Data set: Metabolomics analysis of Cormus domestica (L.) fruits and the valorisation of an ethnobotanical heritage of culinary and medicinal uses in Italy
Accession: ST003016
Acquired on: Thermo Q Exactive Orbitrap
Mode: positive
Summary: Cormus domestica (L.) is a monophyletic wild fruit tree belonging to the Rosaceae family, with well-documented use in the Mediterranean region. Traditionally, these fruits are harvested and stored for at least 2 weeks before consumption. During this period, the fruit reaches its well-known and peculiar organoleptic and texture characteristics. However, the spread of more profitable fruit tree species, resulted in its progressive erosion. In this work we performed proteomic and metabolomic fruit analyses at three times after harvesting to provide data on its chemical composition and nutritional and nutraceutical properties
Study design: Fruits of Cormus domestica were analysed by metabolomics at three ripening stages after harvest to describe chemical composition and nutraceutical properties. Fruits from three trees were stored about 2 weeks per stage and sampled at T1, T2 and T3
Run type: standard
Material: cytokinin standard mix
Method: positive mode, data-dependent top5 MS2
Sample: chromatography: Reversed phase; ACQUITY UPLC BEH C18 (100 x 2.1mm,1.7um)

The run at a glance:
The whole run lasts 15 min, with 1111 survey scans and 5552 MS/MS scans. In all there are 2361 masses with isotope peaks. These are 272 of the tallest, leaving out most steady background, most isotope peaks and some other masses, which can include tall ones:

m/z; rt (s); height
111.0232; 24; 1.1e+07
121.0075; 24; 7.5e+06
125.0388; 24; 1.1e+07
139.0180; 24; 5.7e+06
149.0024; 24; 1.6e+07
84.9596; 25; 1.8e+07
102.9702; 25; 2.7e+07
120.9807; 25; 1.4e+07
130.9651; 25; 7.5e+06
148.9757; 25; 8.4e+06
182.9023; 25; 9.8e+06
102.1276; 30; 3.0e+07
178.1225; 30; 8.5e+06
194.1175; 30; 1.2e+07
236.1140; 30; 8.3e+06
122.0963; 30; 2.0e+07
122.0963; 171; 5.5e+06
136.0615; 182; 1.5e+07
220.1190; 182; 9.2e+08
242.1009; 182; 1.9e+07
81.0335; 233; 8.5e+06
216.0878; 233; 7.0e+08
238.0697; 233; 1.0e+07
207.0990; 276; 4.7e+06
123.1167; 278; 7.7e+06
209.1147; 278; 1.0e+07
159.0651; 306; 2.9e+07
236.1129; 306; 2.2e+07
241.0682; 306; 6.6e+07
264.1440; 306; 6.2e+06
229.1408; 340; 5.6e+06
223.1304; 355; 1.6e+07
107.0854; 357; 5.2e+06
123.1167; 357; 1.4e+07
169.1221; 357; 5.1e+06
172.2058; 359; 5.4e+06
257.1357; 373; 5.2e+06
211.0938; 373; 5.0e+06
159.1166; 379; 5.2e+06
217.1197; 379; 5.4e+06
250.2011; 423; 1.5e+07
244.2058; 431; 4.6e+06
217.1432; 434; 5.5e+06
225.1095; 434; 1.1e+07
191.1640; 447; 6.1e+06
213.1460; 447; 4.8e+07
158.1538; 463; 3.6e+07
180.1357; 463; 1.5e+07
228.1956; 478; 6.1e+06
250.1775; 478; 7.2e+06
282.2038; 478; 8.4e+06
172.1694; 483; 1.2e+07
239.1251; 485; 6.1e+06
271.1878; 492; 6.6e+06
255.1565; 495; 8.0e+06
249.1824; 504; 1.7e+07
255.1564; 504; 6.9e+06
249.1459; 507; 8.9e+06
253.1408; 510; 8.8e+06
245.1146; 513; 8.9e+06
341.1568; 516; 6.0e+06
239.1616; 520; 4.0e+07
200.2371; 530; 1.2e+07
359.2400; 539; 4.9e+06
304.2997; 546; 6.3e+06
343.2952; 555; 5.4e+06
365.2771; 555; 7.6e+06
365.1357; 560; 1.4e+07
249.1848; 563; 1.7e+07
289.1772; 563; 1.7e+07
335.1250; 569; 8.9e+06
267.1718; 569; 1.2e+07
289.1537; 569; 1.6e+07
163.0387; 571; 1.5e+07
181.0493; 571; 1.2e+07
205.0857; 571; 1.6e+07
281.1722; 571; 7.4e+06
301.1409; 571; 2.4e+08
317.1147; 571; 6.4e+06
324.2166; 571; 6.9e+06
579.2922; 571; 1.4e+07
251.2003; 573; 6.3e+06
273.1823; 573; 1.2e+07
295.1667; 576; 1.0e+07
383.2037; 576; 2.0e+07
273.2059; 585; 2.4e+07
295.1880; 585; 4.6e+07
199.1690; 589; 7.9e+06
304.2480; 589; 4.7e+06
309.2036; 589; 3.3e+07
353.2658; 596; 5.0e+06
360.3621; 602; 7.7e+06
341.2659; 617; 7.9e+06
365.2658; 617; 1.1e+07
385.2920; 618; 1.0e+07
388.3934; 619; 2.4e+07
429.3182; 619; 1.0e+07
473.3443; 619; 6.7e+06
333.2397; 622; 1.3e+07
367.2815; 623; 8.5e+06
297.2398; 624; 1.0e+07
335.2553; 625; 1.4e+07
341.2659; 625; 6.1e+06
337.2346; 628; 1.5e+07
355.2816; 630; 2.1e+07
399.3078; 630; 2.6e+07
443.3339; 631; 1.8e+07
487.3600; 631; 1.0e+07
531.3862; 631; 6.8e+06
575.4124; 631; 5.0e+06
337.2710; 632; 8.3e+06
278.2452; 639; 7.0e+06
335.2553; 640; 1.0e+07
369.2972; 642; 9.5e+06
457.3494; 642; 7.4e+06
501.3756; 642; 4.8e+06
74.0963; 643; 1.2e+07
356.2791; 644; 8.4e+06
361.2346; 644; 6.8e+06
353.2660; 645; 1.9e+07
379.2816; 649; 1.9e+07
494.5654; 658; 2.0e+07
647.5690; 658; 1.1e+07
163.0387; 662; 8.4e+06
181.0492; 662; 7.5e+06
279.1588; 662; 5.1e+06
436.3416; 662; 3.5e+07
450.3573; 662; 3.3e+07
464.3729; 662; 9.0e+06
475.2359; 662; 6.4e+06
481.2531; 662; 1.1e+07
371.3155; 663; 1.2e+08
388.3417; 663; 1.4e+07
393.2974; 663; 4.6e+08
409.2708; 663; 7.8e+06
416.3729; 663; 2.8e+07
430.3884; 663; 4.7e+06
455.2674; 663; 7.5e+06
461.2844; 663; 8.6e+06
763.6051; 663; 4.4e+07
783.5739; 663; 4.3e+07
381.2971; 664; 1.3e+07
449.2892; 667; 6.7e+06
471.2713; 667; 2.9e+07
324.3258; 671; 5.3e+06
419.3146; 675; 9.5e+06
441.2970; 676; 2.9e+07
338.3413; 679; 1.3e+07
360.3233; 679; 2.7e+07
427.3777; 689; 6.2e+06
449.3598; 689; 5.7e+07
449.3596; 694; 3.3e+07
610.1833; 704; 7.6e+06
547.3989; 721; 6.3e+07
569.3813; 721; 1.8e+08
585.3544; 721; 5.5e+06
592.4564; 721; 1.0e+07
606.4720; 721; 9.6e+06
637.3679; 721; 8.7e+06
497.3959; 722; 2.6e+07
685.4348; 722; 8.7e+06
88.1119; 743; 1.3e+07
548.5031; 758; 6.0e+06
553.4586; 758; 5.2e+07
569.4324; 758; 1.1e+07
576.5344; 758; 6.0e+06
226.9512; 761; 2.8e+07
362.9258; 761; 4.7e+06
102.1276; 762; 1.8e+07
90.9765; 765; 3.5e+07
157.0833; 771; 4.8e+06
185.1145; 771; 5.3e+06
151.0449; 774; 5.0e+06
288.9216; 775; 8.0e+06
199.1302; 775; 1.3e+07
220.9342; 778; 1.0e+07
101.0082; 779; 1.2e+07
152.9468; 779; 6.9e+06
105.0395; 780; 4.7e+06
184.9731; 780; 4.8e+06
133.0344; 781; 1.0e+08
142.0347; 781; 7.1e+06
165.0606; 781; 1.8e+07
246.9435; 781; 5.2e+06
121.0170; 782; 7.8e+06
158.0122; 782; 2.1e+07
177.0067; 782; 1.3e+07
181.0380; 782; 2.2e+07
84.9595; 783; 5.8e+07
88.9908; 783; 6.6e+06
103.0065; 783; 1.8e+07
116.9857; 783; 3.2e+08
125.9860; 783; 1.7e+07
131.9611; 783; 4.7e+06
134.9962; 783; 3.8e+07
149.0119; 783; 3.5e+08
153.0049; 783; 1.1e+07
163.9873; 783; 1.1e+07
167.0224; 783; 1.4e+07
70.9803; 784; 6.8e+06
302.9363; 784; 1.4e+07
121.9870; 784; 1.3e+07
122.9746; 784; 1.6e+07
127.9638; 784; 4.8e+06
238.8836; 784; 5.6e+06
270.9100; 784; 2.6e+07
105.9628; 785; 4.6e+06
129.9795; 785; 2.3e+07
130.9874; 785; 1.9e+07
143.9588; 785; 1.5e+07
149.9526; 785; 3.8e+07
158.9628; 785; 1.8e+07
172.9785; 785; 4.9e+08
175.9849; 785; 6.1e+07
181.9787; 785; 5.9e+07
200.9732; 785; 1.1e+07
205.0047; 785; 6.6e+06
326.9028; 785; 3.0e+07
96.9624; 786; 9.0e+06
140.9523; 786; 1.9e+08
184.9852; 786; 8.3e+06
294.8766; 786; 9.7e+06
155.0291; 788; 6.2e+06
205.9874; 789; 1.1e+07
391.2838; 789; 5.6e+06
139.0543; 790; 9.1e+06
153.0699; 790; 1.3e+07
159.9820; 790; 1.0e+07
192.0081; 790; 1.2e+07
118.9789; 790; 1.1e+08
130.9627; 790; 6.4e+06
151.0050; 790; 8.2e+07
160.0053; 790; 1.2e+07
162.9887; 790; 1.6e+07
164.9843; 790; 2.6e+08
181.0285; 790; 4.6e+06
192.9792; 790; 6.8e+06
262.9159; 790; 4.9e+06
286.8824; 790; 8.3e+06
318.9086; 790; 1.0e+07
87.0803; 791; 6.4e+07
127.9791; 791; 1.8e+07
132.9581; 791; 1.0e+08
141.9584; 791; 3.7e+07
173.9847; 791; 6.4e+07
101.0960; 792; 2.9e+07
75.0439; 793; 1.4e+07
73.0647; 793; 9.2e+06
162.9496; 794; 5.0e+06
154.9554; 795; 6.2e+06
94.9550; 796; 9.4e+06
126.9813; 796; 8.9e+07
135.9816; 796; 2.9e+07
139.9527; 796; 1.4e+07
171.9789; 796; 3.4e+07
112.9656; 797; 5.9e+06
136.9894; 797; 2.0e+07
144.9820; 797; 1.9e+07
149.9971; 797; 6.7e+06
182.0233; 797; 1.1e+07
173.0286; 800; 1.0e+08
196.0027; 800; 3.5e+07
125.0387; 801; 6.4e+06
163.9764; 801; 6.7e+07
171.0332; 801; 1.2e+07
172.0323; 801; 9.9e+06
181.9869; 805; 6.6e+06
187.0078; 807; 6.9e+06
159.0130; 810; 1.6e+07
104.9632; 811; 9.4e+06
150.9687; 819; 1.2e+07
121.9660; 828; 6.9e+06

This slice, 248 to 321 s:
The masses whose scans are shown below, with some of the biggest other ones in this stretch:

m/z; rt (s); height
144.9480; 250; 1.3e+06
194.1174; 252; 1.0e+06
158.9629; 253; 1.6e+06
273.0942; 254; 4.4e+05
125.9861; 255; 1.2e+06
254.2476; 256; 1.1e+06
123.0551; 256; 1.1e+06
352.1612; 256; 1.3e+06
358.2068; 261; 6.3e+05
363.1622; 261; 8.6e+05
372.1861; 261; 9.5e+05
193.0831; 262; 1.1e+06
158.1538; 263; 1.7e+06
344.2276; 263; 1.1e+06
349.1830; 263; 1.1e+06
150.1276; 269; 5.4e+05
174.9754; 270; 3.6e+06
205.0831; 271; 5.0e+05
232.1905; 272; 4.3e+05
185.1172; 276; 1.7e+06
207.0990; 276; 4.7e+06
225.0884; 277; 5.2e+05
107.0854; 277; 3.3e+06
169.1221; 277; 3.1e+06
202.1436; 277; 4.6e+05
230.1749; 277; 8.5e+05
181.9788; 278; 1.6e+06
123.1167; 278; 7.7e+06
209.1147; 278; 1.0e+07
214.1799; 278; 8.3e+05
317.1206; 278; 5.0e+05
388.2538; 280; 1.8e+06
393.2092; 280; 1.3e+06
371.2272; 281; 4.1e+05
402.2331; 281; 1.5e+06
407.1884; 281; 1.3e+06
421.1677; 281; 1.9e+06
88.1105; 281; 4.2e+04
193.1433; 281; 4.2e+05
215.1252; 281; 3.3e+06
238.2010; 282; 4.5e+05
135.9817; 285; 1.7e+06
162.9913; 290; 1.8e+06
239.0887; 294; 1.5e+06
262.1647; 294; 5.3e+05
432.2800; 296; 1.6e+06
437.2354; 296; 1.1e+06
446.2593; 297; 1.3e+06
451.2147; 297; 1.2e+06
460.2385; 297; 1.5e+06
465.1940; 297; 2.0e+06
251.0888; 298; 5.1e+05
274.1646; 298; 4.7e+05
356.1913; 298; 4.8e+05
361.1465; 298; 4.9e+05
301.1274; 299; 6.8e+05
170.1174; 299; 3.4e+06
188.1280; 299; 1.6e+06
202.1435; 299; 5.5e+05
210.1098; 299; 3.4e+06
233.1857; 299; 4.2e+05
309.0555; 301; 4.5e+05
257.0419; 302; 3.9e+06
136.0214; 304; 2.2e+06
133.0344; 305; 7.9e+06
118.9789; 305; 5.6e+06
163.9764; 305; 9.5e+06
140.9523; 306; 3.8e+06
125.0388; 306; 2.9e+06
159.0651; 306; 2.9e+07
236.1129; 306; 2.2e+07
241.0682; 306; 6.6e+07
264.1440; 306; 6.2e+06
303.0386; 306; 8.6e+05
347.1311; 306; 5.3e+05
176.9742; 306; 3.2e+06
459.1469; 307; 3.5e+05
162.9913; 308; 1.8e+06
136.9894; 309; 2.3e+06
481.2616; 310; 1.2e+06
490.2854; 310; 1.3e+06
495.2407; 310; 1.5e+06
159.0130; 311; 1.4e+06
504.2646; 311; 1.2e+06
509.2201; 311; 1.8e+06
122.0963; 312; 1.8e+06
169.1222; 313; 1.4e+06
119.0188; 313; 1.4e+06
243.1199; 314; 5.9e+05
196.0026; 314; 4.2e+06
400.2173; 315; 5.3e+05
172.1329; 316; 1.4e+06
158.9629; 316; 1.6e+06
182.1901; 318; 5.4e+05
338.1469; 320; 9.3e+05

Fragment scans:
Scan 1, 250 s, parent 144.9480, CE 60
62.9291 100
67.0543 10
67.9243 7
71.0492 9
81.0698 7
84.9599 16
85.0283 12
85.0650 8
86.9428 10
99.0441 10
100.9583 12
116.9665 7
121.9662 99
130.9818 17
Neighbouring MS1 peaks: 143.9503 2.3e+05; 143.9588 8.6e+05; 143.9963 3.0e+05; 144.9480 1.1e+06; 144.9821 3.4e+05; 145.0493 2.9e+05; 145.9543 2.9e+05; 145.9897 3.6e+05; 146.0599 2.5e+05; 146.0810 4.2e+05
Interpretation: Likely inorganic or metal-containing ion. The spectrum may be mixed.

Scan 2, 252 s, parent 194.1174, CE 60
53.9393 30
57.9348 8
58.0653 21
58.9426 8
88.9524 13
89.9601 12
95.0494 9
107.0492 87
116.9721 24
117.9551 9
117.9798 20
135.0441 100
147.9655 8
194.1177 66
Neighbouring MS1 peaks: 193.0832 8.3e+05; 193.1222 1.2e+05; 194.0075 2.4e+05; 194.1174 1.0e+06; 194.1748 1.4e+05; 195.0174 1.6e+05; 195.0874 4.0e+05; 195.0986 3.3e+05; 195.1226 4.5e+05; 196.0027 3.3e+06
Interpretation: Neutral losses: C3H9N to 135.0441.

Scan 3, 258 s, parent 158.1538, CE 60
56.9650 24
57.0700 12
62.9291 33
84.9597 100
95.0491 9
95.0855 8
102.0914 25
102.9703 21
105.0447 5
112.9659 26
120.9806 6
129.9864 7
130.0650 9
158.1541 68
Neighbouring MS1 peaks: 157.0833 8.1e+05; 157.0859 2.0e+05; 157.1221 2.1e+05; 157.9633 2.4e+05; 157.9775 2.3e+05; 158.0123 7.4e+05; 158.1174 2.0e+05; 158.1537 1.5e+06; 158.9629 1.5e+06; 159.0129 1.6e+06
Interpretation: Tentative composition C9H20NO+. The call may need more than this one scan. Much of the strong signal is not assigned to this ion. The spectrum may be mixed.

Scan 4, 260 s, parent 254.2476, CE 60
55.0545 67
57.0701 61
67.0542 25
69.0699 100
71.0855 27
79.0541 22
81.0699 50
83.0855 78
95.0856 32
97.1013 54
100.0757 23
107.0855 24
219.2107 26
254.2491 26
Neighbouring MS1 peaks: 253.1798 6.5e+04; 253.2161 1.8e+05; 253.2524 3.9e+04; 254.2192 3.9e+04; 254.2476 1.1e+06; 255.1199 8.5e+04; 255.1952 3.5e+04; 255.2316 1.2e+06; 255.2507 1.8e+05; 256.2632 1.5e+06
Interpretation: Neutral losses: H2O + NH3 to 219.2107. Assigned ions: 97.1013 C7H13+, 83.0855 C6H11+, 81.0699 C6H9+, 69.0699 C5H9+, 57.0701 C4H9+, 55.0545 C4H7+. A weak lead: FA 16:1 amide, C16H31NO, [M+H]+.

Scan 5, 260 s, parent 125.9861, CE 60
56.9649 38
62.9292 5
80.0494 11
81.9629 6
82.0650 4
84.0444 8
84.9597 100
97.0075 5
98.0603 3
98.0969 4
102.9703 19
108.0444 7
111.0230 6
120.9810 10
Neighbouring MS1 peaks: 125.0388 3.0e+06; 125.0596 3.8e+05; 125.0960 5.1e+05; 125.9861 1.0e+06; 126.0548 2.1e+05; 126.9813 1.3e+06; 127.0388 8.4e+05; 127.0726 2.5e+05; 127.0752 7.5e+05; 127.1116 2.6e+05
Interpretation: Likely calcium adduct ion: CaC3H4NO2+.

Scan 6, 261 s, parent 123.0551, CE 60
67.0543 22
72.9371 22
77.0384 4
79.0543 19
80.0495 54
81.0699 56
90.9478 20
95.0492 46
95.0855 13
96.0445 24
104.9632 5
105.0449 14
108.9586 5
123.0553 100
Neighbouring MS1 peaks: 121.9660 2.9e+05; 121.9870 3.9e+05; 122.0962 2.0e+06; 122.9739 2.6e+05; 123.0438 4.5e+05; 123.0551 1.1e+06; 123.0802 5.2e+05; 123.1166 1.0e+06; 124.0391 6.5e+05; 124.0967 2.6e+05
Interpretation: Neutral losses: HCN to 96.0445, HNCO to 80.0495. Composition C6H7N2O+; not identified further. The spectrum may be mixed.

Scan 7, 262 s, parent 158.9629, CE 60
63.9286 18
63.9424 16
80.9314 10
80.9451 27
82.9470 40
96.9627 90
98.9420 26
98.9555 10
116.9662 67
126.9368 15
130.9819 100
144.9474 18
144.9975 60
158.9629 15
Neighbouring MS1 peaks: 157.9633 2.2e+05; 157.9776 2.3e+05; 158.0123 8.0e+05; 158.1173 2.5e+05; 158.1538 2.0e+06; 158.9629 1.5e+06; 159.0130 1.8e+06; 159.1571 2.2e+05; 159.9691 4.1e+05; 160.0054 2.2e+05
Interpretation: Likely salt cluster ion. The spectrum may be mixed.

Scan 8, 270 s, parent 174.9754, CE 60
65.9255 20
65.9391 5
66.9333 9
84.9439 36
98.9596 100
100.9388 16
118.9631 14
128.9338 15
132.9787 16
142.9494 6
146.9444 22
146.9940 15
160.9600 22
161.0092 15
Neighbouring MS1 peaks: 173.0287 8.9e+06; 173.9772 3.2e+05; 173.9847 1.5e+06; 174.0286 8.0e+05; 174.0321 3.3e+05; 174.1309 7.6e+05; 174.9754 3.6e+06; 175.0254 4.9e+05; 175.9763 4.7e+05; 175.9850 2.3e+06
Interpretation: Likely inorganic or metal-containing ion.

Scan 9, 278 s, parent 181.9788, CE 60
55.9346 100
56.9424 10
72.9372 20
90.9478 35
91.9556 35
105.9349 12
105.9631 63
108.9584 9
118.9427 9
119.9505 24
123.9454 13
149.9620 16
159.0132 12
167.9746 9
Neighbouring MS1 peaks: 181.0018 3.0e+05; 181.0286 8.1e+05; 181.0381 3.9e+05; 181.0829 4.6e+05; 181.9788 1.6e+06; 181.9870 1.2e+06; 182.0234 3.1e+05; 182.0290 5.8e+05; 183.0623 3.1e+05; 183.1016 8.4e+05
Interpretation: Likely inorganic or metal-containing ion. The spectrum may be mixed.

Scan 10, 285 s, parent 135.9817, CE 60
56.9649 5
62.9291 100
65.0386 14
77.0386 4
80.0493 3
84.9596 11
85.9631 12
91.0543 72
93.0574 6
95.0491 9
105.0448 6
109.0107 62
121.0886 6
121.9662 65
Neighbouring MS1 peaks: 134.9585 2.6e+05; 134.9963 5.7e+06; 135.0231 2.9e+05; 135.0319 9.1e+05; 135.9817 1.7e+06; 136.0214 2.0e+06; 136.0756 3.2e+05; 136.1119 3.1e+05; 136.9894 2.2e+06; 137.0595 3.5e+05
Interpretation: Likely inorganic or metal-containing ion. The spectrum may be mixed.

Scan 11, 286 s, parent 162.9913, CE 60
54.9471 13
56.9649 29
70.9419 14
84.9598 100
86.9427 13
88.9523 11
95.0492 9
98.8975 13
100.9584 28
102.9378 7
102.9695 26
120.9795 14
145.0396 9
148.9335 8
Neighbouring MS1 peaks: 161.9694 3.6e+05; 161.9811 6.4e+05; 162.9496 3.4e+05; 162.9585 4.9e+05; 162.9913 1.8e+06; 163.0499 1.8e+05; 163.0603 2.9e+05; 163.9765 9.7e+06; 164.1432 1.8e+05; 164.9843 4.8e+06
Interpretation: Likely inorganic or metal-containing ion. The spectrum may be mixed.

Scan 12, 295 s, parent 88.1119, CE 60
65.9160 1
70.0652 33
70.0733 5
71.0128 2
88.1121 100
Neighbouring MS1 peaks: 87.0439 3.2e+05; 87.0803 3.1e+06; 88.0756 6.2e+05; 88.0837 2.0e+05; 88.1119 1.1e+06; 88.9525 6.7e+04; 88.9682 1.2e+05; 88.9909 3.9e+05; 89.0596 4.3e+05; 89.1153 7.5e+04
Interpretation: Composition C5H14N+; not identified further.

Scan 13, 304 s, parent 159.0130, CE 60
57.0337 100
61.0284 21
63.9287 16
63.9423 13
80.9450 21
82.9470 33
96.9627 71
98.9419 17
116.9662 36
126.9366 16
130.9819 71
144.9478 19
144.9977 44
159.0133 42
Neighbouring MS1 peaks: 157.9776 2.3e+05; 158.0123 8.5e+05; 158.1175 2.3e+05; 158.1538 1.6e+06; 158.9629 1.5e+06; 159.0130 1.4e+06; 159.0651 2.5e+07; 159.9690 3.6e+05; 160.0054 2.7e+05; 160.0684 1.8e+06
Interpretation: Likely inorganic or metal-containing ion. The spectrum may be mixed.

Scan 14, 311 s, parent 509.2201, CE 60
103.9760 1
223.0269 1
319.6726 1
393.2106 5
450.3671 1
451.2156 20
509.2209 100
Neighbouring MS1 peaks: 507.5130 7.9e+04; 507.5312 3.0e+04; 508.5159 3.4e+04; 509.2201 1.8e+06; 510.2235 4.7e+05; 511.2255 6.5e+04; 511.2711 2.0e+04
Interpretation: Ranked ion formulas (unconfirmed): C26H37O8S+, score 0.78. Under C26H37O8S+: assigned ions: 451.2156 C24H35O6S+, 393.2106 C22H33O4S+.

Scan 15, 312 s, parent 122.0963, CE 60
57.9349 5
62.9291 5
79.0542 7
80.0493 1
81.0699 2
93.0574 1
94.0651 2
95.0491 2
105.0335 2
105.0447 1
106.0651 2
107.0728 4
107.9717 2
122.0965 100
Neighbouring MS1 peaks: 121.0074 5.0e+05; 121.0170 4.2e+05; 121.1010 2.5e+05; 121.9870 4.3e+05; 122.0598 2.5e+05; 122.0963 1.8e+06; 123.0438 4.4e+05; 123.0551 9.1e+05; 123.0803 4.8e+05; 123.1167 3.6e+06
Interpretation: Neutral losses: C2H4 to 94.0651, C3H6 to 80.0493. Peaks explained: 106.0651 C7H8N+, 94.0651 C6H8N+, 81.0699 C6H9+, 79.0542 C6H7+. Likely formula C8H11N ([M+H]+, ion C8H12N+).
Chance of each structure for C8H11N [M+H]+:
2,4,6-Trimethylpyridine, Cc1cc(C)nc(C)c1 (43%)
2,3,6-trimethylpyridine, Cc1ccc(C)c(C)n1 (4%)
not listed (53%)

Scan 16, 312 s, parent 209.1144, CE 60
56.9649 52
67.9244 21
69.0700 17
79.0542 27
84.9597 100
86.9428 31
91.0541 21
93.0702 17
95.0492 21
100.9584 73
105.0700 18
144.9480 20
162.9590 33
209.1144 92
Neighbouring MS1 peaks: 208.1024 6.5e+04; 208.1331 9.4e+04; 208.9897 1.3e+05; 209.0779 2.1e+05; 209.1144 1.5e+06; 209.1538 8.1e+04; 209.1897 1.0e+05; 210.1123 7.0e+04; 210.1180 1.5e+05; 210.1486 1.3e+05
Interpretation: No annotation.

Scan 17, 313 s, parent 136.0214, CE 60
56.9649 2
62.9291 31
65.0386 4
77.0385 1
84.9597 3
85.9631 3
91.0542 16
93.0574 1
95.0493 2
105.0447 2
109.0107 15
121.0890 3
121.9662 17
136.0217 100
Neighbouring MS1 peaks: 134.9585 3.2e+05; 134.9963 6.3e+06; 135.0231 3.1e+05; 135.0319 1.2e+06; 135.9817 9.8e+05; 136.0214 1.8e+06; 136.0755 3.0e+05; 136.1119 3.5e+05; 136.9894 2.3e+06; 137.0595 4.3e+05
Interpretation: Neutral losses: HCN to 109.0107. Tentative composition C7H6NS+. The spectrum may be mixed.

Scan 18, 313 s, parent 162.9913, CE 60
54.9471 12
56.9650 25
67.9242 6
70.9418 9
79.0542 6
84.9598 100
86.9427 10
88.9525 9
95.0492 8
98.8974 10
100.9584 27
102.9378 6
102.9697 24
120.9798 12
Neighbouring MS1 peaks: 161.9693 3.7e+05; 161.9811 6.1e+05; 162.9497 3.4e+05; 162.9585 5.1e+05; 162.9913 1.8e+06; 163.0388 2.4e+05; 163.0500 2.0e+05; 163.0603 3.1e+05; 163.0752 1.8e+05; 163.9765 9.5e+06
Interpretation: Likely inorganic or metal-containing ion. The spectrum may be mixed.

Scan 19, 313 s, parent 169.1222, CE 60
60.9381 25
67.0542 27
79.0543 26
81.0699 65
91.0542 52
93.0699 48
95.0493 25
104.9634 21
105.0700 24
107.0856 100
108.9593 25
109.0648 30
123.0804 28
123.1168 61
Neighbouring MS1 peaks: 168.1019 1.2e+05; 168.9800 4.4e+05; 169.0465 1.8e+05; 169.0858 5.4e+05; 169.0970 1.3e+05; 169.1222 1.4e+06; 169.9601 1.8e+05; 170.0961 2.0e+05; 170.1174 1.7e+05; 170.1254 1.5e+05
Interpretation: Neutral losses: CH2O2 to 123.1168. The spectrum may be mixed.

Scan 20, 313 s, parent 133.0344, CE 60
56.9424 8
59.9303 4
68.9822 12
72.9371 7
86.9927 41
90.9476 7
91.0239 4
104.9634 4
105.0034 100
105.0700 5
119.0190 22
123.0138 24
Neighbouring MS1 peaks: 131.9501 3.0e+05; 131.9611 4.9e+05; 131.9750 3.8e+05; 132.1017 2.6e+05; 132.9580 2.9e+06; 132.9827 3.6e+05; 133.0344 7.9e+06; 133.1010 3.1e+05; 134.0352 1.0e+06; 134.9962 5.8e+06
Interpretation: Likely magnesium adduct ion: MgC3H9O4+.

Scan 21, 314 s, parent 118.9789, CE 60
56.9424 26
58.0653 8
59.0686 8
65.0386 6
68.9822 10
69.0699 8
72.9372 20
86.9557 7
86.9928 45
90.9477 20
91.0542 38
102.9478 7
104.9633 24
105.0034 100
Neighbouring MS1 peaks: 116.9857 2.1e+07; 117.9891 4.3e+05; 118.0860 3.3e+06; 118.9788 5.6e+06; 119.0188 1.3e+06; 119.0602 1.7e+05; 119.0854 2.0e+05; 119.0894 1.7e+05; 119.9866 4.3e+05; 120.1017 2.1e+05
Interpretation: Neutral losses: C2H4 to 90.9477, C2H6O to 72.9372.

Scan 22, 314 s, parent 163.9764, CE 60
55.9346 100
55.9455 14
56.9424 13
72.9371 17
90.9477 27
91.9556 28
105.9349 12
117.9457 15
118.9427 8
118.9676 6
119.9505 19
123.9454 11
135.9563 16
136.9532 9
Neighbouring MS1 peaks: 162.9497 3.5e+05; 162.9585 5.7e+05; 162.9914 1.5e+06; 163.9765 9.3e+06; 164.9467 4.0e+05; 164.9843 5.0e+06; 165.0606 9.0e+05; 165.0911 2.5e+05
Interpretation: Likely inorganic or metal-containing ion.

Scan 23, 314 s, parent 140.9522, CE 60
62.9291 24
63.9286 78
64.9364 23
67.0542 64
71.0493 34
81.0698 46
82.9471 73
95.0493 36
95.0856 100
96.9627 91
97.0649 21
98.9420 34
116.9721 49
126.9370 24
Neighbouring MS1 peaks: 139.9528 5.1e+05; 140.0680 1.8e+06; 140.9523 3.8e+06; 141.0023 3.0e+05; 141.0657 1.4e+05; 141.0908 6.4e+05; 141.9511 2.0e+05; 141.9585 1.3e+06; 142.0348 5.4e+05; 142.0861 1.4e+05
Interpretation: Neutral losses: C2H2O to 98.9420, CO2 to 96.9627.

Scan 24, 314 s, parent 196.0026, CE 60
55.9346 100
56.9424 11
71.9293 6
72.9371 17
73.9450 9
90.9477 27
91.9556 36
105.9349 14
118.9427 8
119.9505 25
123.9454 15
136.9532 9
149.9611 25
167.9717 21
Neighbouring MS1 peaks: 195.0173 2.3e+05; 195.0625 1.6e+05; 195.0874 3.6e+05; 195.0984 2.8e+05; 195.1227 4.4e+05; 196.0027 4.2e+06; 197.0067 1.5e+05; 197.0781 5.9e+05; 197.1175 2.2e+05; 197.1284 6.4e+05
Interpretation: Likely inorganic or metal-containing ion.

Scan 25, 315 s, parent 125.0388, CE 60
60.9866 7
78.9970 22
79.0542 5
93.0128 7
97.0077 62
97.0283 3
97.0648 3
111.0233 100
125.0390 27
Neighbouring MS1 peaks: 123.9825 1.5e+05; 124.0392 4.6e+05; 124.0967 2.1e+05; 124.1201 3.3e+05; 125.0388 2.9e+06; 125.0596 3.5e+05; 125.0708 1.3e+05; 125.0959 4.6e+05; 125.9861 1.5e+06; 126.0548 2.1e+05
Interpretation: Likely aluminium adduct ion: AlC2H10O4+.

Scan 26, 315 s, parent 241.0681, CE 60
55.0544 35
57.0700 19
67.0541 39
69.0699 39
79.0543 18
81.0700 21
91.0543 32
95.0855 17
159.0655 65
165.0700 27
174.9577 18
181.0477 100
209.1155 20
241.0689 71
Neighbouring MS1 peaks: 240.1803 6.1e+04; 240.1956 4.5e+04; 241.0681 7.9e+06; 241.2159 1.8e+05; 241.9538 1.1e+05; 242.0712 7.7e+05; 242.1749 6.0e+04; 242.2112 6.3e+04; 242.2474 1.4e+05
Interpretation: Neutral losses: C2H4O2 to 181.0477. Tentatively triacetin, CC(=O)OCC(COC(C)=O)OC(C)=O or a related isomer (C9H14O6, [M+Na]+). This scan alone may not settle the call.
Chance of each structure for C9H14O6 [M+Na]+:
triacetin, CC(=O)OCC(COC(C)=O)OC(C)=O (25%)
not listed (75%)

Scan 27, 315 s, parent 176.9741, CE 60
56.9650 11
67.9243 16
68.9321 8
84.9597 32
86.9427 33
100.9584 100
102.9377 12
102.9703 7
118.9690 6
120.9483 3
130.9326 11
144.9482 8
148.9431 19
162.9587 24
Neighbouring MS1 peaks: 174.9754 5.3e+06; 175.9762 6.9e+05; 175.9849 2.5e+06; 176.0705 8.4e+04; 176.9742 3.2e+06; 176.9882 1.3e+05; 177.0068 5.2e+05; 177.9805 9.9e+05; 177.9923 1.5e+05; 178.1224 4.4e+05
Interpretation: Likely inorganic or metal-containing ion.

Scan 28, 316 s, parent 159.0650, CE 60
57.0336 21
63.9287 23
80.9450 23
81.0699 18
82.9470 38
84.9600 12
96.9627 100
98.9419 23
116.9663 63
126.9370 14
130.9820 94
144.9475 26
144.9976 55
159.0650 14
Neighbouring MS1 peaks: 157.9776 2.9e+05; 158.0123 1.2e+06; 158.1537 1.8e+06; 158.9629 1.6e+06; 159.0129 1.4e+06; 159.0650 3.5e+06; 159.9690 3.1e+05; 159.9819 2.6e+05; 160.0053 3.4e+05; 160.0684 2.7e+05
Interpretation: Appears at about the same time as scan 26, which has this ion among its fragments, so it may be a piece broken off in the ion source. Without that clue: Assigned ions: 81.0699 C6H9+, 57.0336 C3H5O+. Tentative composition C7H11O4+. May be an in-source fragment. Much of the strong signal is not assigned to this ion. The spectrum may be mixed.

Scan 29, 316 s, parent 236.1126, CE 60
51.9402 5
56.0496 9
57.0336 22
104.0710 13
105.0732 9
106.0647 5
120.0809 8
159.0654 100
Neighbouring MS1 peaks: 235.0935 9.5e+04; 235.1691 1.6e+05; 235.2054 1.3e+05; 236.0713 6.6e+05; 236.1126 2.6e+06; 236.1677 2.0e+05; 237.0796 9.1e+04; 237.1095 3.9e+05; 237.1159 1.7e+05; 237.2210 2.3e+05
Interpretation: Appears at about the same time as scan 26, and together they fit one molecule, C9H14O6, as [M+Na]+ there and [M+NH4]+ here. Neutral losses: C5H8O4 to 104.0710. Fragments: 159.0654 C7H11O4+, 57.0336 C3H5O+. [M+NH4]+ of C9H14O6, probably triacetin, CC(=O)OCC(COC(C)=O)OC(C)=O.
Chance of each structure for C9H14O6 [M+NH4]+:
triacetin, CC(=O)OCC(COC(C)=O)OC(C)=O (79%)
1,1-diacetyloxypropan-2-yl acetate, CC(=O)OC(C)C(OC(C)=O)OC(C)=O (4%)
not listed (17%)

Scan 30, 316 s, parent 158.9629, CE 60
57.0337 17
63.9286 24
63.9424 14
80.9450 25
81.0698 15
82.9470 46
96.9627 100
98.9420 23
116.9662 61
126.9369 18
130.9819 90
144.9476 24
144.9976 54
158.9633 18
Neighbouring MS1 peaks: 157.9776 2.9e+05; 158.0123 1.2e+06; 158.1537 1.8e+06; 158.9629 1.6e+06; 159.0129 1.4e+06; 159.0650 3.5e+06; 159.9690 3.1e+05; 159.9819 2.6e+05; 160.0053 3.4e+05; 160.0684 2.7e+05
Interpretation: Likely salt cluster ion. The spectrum may be mixed.

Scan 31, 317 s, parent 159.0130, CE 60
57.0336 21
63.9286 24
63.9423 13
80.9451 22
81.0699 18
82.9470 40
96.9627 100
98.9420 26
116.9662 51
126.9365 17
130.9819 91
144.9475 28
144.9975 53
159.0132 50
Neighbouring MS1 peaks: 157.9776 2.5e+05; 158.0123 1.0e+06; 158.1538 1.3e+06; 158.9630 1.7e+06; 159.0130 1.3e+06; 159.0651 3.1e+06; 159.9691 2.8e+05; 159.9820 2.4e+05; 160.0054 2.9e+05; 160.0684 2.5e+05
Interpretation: Likely inorganic or metal-containing ion. The spectrum may be mixed.

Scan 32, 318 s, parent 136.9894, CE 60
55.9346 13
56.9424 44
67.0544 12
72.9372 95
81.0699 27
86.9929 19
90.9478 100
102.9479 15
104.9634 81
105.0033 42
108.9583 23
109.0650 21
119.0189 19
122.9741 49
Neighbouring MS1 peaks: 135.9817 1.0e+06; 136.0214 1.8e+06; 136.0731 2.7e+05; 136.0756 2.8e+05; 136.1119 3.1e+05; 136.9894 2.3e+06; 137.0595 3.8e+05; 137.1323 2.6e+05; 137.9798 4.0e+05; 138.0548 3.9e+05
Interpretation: Likely inorganic or metal-containing ion.

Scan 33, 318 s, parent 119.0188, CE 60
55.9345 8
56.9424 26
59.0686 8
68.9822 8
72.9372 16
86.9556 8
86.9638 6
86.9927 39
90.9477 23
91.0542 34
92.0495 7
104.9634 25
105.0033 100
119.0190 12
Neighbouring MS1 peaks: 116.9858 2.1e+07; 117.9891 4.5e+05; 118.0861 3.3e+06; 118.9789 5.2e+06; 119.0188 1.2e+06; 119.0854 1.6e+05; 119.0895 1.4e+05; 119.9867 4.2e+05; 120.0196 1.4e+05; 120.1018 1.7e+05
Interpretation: Likely magnesium adduct ion: MgC2H7O4+. The spectrum may be mixed.

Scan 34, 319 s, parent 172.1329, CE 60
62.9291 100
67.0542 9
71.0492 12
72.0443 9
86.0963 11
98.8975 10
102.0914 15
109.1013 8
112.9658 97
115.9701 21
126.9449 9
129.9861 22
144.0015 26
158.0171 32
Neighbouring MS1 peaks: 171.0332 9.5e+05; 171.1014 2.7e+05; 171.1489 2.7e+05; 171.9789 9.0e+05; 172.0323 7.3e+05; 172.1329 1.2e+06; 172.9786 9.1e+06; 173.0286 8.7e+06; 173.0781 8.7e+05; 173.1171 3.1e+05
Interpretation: Tentative composition C9H18NO2+. The call may need more than this one scan. Much of the strong signal is not assigned to this ion. The spectrum may be mixed.

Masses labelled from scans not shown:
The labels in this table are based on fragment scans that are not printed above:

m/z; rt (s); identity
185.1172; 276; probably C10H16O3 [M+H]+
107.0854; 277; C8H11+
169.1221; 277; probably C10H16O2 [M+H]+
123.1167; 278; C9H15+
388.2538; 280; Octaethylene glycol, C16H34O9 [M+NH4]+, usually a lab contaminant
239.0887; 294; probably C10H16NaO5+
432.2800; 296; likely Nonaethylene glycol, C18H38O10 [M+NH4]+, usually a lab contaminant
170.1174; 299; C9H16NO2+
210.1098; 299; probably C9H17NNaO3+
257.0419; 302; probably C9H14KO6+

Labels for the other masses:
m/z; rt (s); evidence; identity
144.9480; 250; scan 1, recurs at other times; probably an inorganic or metal-containing ion (perhaps background, or a peak's tail)
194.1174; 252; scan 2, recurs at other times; unassigned (perhaps background, or a peak's tail)
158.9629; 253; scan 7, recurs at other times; probably a salt cluster ion (perhaps background, or a peak's tail)
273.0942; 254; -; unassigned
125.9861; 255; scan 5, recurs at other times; probably a calcium adduct ion (perhaps background, or a peak's tail)
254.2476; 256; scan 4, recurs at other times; tentatively FA 16:1 amide, C16H31NO [M+H]+, usually a lab contaminant (perhaps background, or a peak's tail)
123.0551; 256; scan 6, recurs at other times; probably C6H7N2O+ (the spectrum may be mixed) (perhaps background, or a peak's tail)
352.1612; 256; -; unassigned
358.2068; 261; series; probably a PEG-type polymer or detergent, in a series 44.026 Da apart in neutral mass
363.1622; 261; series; probably a PEG-type polymer or detergent, in a series 44.026 Da apart in neutral mass
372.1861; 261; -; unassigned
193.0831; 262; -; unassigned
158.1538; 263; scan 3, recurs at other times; tentatively C9H20NO+ (the spectrum may be mixed) (perhaps background, or a peak's tail)
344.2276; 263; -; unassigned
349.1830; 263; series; probably a PEG-type polymer or detergent, in a series 44.026 Da apart in neutral mass
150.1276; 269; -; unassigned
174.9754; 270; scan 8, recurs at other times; probably an inorganic or metal-containing ion (perhaps background, or a peak's tail)
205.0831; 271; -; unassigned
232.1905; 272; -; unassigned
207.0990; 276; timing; probably [M+Na]+ of the molecule that gives 185.1172 (C10H16O3)
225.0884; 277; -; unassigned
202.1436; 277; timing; probably [M+NH4]+ of the molecule that gives 185.1172 (C10H16O3)
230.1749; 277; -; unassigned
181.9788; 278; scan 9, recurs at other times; probably an inorganic or metal-containing ion (perhaps background, or a peak's tail)
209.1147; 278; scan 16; unassigned
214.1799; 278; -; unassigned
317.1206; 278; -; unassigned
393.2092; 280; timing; probably [M+Na]+ of the molecule that gives 388.2538 (Octaethylene glycol), usually a lab contaminant
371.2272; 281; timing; probably [M+H]+ of the molecule that gives 388.2538 (Octaethylene glycol), usually a lab contaminant
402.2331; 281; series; probably a PEG-type polymer or detergent, in a series 44.026 Da apart in neutral mass
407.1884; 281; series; probably a PEG-type polymer or detergent, in a series 44.026 Da apart in neutral mass
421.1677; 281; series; probably a PEG-type polymer or detergent, in a series 44.026 Da apart in neutral mass
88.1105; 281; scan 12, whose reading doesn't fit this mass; unassigned
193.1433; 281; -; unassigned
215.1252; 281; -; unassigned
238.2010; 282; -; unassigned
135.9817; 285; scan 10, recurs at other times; probably an inorganic or metal-containing ion (perhaps background, or a peak's tail)
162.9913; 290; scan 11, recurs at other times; probably an inorganic or metal-containing ion (perhaps background, or a peak's tail)
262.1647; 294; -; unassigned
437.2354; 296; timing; probably [M+Na]+ of the molecule that gives 432.2800 (likely Nonaethylene glycol), usually a lab contaminant
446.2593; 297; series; probably a PEG-type polymer or detergent, in a series 44.026 Da apart in neutral mass
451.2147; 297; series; probably a PEG-type polymer or detergent, in a series 44.026 Da apart in neutral mass
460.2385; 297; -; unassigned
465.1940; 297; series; probably a PEG-type polymer or detergent, in a series 44.026 Da apart in neutral mass
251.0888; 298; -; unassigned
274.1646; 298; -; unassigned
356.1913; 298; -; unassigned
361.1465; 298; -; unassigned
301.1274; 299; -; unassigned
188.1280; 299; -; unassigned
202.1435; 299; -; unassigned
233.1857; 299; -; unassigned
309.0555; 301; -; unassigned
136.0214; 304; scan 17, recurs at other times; tentatively C7H6NS+ (the spectrum may be mixed) (perhaps background, or a peak's tail)
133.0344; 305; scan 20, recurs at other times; probably a magnesium adduct ion (perhaps background, or a peak's tail)
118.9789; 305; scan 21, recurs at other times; unassigned (perhaps background, or a peak's tail)
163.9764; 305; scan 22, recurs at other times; probably an inorganic or metal-containing ion (perhaps background, or a peak's tail)
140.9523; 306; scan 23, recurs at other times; unassigned (perhaps background, or a peak's tail)
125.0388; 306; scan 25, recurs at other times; probably an aluminium adduct ion (perhaps background, or a peak's tail)
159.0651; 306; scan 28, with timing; C7H11O4+, probably an in-source fragment of the molecule that gives 236.1129 (likely triacetin)
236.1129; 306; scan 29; likely triacetin, C9H14O6 [M+NH4]+
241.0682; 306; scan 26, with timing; probably [M+Na]+ of the molecule that gives 236.1129 (likely triacetin)
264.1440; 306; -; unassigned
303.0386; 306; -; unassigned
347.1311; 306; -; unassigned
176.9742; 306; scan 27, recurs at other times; probably an inorganic or metal-containing ion (perhaps background, or a peak's tail)
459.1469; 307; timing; probably [2M+Na]+ of the molecule that gives 236.1129 (likely triacetin)
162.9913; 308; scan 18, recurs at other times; probably an inorganic or metal-containing ion (perhaps background, or a peak's tail)
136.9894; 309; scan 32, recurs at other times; probably an inorganic or metal-containing ion (perhaps background, or a peak's tail)
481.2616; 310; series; probably a PEG-type polymer or detergent, in a series 44.026 Da apart in neutral mass
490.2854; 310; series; probably a PEG-type polymer or detergent, in a series 44.026 Da apart in neutral mass
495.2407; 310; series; probably a PEG-type polymer or detergent, in a series 44.026 Da apart in neutral mass
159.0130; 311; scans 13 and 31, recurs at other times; probably an inorganic or metal-containing ion (perhaps background, or a peak's tail)
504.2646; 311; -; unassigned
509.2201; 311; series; probably a PEG-type polymer or detergent, in a series 44.026 Da apart in neutral mass
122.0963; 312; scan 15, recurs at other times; probably C8H11N [M+H]+ (perhaps background, or a peak's tail)
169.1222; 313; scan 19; unassigned
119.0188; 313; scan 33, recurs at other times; probably a magnesium adduct ion (perhaps background, or a peak's tail)
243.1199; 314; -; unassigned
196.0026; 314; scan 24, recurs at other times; probably an inorganic or metal-containing ion (perhaps background, or a peak's tail)
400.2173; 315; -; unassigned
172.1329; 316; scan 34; tentatively C9H18NO2+ (the spectrum may be mixed)
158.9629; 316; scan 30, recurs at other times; probably a salt cluster ion (perhaps background, or a peak's tail)
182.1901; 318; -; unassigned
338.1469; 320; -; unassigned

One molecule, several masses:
- At 276 s, 3 masses probably come from one molecule, C10H16O3: 185.1172 [M+H]+, 207.0990 [M+Na]+ and 202.1436 [M+NH4]+.
- At 280 s, 3 masses probably come from one molecule, Octaethylene glycol (C16H34O9), usually a lab contaminant: 388.2538 [M+NH4]+, 371.2272 [M+H]+ and 393.2092 [M+Na]+.
- At 296 s, 2 masses probably come from one molecule, likely Nonaethylene glycol (C18H38O10), usually a lab contaminant: 432.2800 [M+NH4]+ and 437.2354 [M+Na]+.
- At 306 s, 4 masses probably come from one molecule, likely triacetin (C9H14O6): 236.1129 [M+NH4]+, 241.0682 [M+Na]+, 459.1469 [2M+Na]+ and 159.0651 fragment.